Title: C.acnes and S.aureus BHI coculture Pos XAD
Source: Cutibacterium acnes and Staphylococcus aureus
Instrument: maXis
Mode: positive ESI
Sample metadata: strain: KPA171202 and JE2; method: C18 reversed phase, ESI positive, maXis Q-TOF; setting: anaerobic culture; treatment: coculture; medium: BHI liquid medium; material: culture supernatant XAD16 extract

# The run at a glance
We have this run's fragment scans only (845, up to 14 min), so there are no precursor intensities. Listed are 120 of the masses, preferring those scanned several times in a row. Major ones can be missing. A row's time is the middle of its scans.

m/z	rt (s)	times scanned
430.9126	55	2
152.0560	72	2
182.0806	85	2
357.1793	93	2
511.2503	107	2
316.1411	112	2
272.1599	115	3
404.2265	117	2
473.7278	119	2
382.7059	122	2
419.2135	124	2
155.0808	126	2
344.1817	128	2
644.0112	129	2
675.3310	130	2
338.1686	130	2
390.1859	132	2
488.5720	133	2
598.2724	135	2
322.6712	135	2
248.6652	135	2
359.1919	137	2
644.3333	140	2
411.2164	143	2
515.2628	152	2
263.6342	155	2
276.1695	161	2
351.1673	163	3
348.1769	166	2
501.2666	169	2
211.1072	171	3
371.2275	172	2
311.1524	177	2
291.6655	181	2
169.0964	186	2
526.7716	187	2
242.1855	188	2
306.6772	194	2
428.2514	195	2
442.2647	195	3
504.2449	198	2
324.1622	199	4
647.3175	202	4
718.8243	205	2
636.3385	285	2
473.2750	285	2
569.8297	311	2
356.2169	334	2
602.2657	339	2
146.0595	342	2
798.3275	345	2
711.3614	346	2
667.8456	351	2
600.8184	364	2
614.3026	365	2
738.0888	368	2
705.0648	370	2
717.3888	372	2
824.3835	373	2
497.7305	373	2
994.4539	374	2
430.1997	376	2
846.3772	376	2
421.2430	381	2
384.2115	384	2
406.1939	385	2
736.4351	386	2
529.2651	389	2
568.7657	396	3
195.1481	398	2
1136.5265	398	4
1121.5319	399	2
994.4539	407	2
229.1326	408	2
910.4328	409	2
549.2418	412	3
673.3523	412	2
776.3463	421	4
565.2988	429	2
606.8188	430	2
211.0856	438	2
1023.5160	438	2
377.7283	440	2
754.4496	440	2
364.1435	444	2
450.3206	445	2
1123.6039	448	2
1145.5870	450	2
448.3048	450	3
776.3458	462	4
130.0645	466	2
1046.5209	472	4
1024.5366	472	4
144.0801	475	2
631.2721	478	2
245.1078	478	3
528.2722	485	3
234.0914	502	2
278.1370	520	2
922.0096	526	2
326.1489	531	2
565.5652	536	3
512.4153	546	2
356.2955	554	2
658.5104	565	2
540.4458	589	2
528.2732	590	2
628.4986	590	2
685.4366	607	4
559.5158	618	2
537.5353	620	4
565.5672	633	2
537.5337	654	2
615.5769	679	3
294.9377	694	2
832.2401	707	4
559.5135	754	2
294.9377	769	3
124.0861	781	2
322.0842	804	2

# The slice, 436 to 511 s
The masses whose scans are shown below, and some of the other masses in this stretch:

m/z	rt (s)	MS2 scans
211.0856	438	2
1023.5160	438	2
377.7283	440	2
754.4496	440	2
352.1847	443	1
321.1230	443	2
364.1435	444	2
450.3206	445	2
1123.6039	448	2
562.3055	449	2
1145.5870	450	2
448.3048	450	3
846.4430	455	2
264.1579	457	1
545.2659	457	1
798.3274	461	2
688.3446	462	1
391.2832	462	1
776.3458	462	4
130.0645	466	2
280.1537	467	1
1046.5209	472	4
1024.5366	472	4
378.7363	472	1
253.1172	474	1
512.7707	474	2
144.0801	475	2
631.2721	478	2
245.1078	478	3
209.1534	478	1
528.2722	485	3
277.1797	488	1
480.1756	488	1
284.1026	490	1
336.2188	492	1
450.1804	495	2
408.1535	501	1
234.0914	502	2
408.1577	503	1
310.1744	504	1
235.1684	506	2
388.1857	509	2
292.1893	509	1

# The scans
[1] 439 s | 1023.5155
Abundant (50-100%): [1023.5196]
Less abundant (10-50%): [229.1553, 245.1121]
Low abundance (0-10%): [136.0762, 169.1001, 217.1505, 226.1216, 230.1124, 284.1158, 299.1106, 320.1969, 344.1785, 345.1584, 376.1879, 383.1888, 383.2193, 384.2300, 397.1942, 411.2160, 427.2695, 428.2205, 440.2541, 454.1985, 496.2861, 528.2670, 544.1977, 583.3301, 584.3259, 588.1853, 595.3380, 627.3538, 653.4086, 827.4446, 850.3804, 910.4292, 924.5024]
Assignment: By mass alone: 169.1001 C13H13+, 136.0762 C8H10NO+. No formula scored well. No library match.

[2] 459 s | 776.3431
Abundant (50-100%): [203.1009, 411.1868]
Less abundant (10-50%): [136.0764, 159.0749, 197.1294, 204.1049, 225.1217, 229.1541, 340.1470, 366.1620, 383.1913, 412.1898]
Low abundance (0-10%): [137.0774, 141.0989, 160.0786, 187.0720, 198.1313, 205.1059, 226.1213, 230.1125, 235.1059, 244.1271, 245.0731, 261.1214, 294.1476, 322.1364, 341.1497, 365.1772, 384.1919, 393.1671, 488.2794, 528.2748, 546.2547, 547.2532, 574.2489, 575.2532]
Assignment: C35H50N7O13+; most likely C35H49N7O13 as [M+H]+. No structure assigned. Estimated probability 0.88.
Peaks: m/z 159.0749 C6H11N2O3+ | m/z 203.1009 C8H15N2O4+ | m/z 225.1217 C11H17N2O3+ | m/z 229.1541 C11H21N2O3+ | m/z 244.1271 C10H18N3O4+ | m/z 261.1214 C14H17N2O3+

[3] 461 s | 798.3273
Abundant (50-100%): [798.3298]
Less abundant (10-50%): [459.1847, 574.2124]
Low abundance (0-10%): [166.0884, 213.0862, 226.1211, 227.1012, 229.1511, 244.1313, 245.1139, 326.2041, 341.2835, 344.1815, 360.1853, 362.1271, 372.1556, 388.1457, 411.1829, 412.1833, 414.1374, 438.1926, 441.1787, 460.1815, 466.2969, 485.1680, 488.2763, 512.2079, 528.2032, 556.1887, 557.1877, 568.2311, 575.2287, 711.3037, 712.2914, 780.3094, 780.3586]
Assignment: Appears at about the same time as scan 2, and the two masses fit one molecule, C35H49N7O13, as [M+H]+ there and [M+Na]+ here. The ion is then C35H49N7NaO13+.
Peaks: m/z 226.1211 C15H16NO+ | m/z 229.1511 C9H22N2NaO3+ | m/z 341.2835 C24H37O+ | m/z 780.3094 C35H47N7NaO12+ (H2O lost) | m/z 798.3298 precursor

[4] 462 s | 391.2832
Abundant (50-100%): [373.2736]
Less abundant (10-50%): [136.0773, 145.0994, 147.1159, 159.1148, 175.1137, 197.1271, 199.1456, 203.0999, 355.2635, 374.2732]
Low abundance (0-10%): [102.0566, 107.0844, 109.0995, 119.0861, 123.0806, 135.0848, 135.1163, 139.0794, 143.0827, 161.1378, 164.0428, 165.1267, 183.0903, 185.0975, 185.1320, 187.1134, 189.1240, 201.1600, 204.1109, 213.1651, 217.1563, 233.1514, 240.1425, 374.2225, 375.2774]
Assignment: Composition C24H39O4+; not identified further. Much of the strong signal is not assigned to this ion.

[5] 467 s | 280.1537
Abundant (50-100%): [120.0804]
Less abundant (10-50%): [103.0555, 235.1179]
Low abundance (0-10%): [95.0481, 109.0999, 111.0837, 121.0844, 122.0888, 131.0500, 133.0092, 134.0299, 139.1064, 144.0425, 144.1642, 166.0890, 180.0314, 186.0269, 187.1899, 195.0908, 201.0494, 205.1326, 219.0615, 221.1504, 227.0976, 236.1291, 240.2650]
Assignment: Best ion formula, uncertain: C15H22NO4+. A better scan would help confirm this. Estimated probability 0.74.
Peaks: m/z 120.0804 C8H10N+ (C7H12O4 lost) | m/z 235.1179 C13H17NO3+•

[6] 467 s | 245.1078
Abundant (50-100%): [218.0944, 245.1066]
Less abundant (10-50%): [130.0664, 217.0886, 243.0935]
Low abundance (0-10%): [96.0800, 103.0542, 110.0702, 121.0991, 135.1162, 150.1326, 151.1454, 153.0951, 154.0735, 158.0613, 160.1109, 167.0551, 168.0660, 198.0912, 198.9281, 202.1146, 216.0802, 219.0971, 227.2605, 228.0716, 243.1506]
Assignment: C17H13N2+; most likely C17H12N2 as [M+H]+. No structure assigned. A better scan would help confirm this. Estimated probability 0.83.
Peaks: m/z 103.0542 C8H7+ (C9H6N2 lost) | m/z 217.0886 C16H11N+• | m/z 218.0944 C16H12N+ (HCN lost) | m/z 245.1066 precursor

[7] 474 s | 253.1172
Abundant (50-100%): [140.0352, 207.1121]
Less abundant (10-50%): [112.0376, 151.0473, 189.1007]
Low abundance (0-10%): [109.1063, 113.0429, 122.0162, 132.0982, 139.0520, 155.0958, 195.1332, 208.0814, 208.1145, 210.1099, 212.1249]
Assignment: Mass differences fit CH2O2 to 207.1121, CH2O2 + H2O to 189.1007. No formula scored well. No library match.

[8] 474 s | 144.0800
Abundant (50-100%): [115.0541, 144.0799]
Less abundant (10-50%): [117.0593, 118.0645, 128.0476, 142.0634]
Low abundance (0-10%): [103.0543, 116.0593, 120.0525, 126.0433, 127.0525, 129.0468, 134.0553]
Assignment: Composition C10H10N+; not identified further.

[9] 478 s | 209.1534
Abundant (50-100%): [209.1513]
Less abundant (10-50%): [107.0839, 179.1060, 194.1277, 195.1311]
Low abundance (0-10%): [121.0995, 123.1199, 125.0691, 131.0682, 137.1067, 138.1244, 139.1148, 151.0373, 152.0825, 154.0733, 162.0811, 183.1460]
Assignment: Best ion formula, uncertain: C13H21O2+. A better scan would help confirm this.

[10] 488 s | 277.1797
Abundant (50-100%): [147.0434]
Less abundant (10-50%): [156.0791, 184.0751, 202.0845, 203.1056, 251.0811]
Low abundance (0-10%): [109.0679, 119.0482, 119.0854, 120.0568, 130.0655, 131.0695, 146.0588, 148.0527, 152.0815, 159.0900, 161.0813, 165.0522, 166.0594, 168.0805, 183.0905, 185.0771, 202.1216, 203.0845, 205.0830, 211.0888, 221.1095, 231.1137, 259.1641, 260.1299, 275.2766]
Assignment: C17H25O3+; most likely C17H24O3 as [M+H]+. No structure assigned. Estimated probability 0.81.
Possible structures for C17H24O3 [M+H]+ (probability): butyl 2-(1-butoxyethenyl)benzoate, C=C(OCCCC)c1ccccc1C(=O)OCCCC, p=0.14 | other, p=0.86
Peaks: m/z 119.0482 C8H7O+ (C9H18O2 lost) | m/z 119.0854 C9H11+ (C8H14O3 lost) | m/z 131.0695 C6H11O3+ (C11H14 lost) | m/z 147.0434 C9H7O2+ (C8H18O lost) | m/z 203.1056 C13H15O2+ (C4H10O lost)

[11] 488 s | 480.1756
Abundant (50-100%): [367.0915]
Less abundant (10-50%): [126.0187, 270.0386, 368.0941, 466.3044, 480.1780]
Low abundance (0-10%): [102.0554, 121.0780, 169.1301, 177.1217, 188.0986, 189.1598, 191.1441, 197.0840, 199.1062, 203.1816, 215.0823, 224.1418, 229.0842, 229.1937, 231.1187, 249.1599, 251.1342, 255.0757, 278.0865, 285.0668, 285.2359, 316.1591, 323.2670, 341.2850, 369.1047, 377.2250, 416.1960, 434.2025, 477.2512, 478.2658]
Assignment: By mass alone: 126.0187 C5H4NO3+, 102.0554 C4H8NO2+. No formula scored well. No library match.

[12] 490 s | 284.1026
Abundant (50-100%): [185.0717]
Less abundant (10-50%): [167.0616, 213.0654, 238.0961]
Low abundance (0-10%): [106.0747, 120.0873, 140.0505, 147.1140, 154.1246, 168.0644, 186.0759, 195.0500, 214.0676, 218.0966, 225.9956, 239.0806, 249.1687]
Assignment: Composition C15H14N3O3+; not identified further. A better scan would help confirm this.

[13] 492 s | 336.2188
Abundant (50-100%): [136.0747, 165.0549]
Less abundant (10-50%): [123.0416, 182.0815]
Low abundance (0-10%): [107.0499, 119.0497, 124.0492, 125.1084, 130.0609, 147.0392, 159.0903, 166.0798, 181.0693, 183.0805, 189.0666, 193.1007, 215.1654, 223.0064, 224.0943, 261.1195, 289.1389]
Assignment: [M+H]+ of C19H29NO4; a weak lead is C10:0 N-Acyl Tyrosine, CCCCCCCCCC(=O)NC(Cc1ccc(O)cc1)C(=O)O or something close to it. A better scan would help confirm this. Estimated probability 0.66.
Possible structures for C19H29NO4 [M+H]+ (probability): C10:0 N-Acyl Tyrosine, CCCCCCCCCC(=O)NC(Cc1ccc(O)cc1)C(=O)O, p=0.27 | other, p=0.73
Peaks: m/z 119.0497 C8H7O+ | m/z 136.0747 C8H10NO+ | m/z 165.0549 C9H9O3+ (C10H21NO lost) | m/z 182.0815 C9H12NO3+ (C10H18O lost) | m/z 183.0805 C13H11O+

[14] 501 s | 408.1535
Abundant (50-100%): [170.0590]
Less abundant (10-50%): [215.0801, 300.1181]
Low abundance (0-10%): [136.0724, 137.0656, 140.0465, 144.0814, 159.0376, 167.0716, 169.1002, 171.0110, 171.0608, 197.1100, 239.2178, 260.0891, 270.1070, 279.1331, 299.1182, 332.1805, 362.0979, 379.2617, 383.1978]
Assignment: C22H22N3O5+; most likely C22H21N3O5 as [M+H]+. No structure assigned. A better scan would help confirm this. Estimated probability 0.74.
Peaks: m/z 169.1002 C13H13+ | m/z 170.0590 C11H8NO+ | m/z 215.0801 C12H11N2O2+ (C10H11NO3 lost) | m/z 299.1182 C20H15N2O+ (C2H7NO4 lost)

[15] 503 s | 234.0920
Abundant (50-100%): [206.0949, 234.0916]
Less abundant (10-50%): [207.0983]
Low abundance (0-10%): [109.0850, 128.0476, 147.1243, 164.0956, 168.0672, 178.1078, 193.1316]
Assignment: Best ion formula, uncertain: C16H12NO+. The call may need more than this one scan. Estimated probability 0.75.
Peaks: m/z 206.0949 C15H12N+ (CO lost) | m/z 234.0916 precursor

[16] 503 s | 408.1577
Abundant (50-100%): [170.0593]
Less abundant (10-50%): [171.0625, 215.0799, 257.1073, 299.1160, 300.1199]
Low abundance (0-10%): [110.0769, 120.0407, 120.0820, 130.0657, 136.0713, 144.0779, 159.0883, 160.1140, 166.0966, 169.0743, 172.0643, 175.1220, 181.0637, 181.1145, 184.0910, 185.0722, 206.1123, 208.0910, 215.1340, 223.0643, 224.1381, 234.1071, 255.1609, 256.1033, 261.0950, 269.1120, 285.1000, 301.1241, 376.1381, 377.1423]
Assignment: Best ion formula, uncertain: C22H22N3O5+. A better scan would help confirm this. Estimated probability 0.65.
Peaks: m/z 136.0713 C3H10N3O3+ | m/z 169.0743 C11H9N2+ | m/z 170.0593 C11H8NO+ | m/z 215.0799 C12H11N2O2+ (C10H11NO3 lost) | m/z 257.1073 C18H13N2+ (C4H9NO5 lost) | m/z 269.1120 C12H17N2O5+ (C10H5N lost) | m/z 299.1160 C20H15N2O+ (C2H7NO4 lost) | m/z 300.1199 C17H18NO4+ (C5H4N2O lost)

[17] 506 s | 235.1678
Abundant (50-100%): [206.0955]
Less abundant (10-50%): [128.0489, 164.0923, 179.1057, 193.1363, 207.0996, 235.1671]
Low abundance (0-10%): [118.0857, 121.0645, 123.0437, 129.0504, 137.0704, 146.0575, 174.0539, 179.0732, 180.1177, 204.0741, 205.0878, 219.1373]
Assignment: Best ion formula, uncertain: C15H23O2+.

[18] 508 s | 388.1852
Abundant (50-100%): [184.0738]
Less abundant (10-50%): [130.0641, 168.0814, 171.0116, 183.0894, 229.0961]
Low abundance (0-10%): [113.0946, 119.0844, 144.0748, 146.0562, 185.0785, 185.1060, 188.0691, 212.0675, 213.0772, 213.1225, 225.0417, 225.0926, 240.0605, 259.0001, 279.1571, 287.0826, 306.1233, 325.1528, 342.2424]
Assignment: By mass alone: 130.0641 C9H8N+, 119.0844 C9H11+. No formula scored well. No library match.

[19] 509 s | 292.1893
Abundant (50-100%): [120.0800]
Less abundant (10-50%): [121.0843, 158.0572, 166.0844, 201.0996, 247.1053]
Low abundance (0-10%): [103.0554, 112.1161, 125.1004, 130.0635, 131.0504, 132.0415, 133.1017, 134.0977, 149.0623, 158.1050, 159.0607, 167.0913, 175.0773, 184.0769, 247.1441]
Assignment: C17H26NO3+; most likely C17H25NO3 as [M+H]+. No structure assigned. A better scan would help confirm this. Estimated probability 0.93.
Possible structures for C17H25NO3 [M+H]+ (probability): Phe-C8:0, CCCCCCCC(=O)NC(Cc1ccccc1)C(=O)O, p=0.10 | other, p=0.90
Peaks: m/z 120.0800 C8H10N+ (C9H16O3 lost) | m/z 130.0635 C9H8N+ (C8H18O3 lost) | m/z 166.0844 C9H12NO2+ (C8H14O lost)

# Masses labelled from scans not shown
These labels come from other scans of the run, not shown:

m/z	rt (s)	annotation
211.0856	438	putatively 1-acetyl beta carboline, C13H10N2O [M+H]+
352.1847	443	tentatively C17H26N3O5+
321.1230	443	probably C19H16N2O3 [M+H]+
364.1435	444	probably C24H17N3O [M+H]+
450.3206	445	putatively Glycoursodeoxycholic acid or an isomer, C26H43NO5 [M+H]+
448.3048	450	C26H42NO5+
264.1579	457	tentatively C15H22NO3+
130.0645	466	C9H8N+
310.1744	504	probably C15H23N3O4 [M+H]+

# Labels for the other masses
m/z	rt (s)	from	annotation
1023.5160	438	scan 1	unknown
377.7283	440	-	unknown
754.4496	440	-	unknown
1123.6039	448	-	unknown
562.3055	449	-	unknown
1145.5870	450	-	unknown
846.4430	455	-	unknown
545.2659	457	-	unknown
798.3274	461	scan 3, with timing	probably [M+Na]+ of the molecule that gives 776.3458 (C35H49N7O13)
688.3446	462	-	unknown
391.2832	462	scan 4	probably C24H39O4+ (the spectrum may be mixed)
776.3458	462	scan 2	probably C35H49N7O13 [M+H]+
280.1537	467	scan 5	tentatively C15H22NO4+
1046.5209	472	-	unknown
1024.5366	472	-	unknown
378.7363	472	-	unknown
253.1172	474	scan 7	unknown
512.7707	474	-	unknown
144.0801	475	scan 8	probably C10H10N+
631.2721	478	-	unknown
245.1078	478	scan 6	probably C17H12N2 [M+H]+
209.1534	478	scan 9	tentatively C13H21O2+
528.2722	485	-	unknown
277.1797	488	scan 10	probably C17H24O3 [M+H]+
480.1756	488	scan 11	unknown
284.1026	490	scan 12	probably C15H14N3O3+
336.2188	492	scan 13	tentatively C10:0 N-Acyl Tyrosine or an isomer, C19H29NO4 [M+H]+
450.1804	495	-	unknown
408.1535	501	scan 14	probably C22H21N3O5 [M+H]+
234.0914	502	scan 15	tentatively C16H12NO+
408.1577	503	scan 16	tentatively C22H22N3O5+
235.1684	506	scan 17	tentatively C15H23O2+
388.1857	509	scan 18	unknown
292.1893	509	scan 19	probably C17H25NO3 [M+H]+

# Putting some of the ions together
- At 462 s, 2 masses probably come from one molecule, C35H49N7O13: 776.3458 [M+H]+ and 798.3274 [M+Na]+.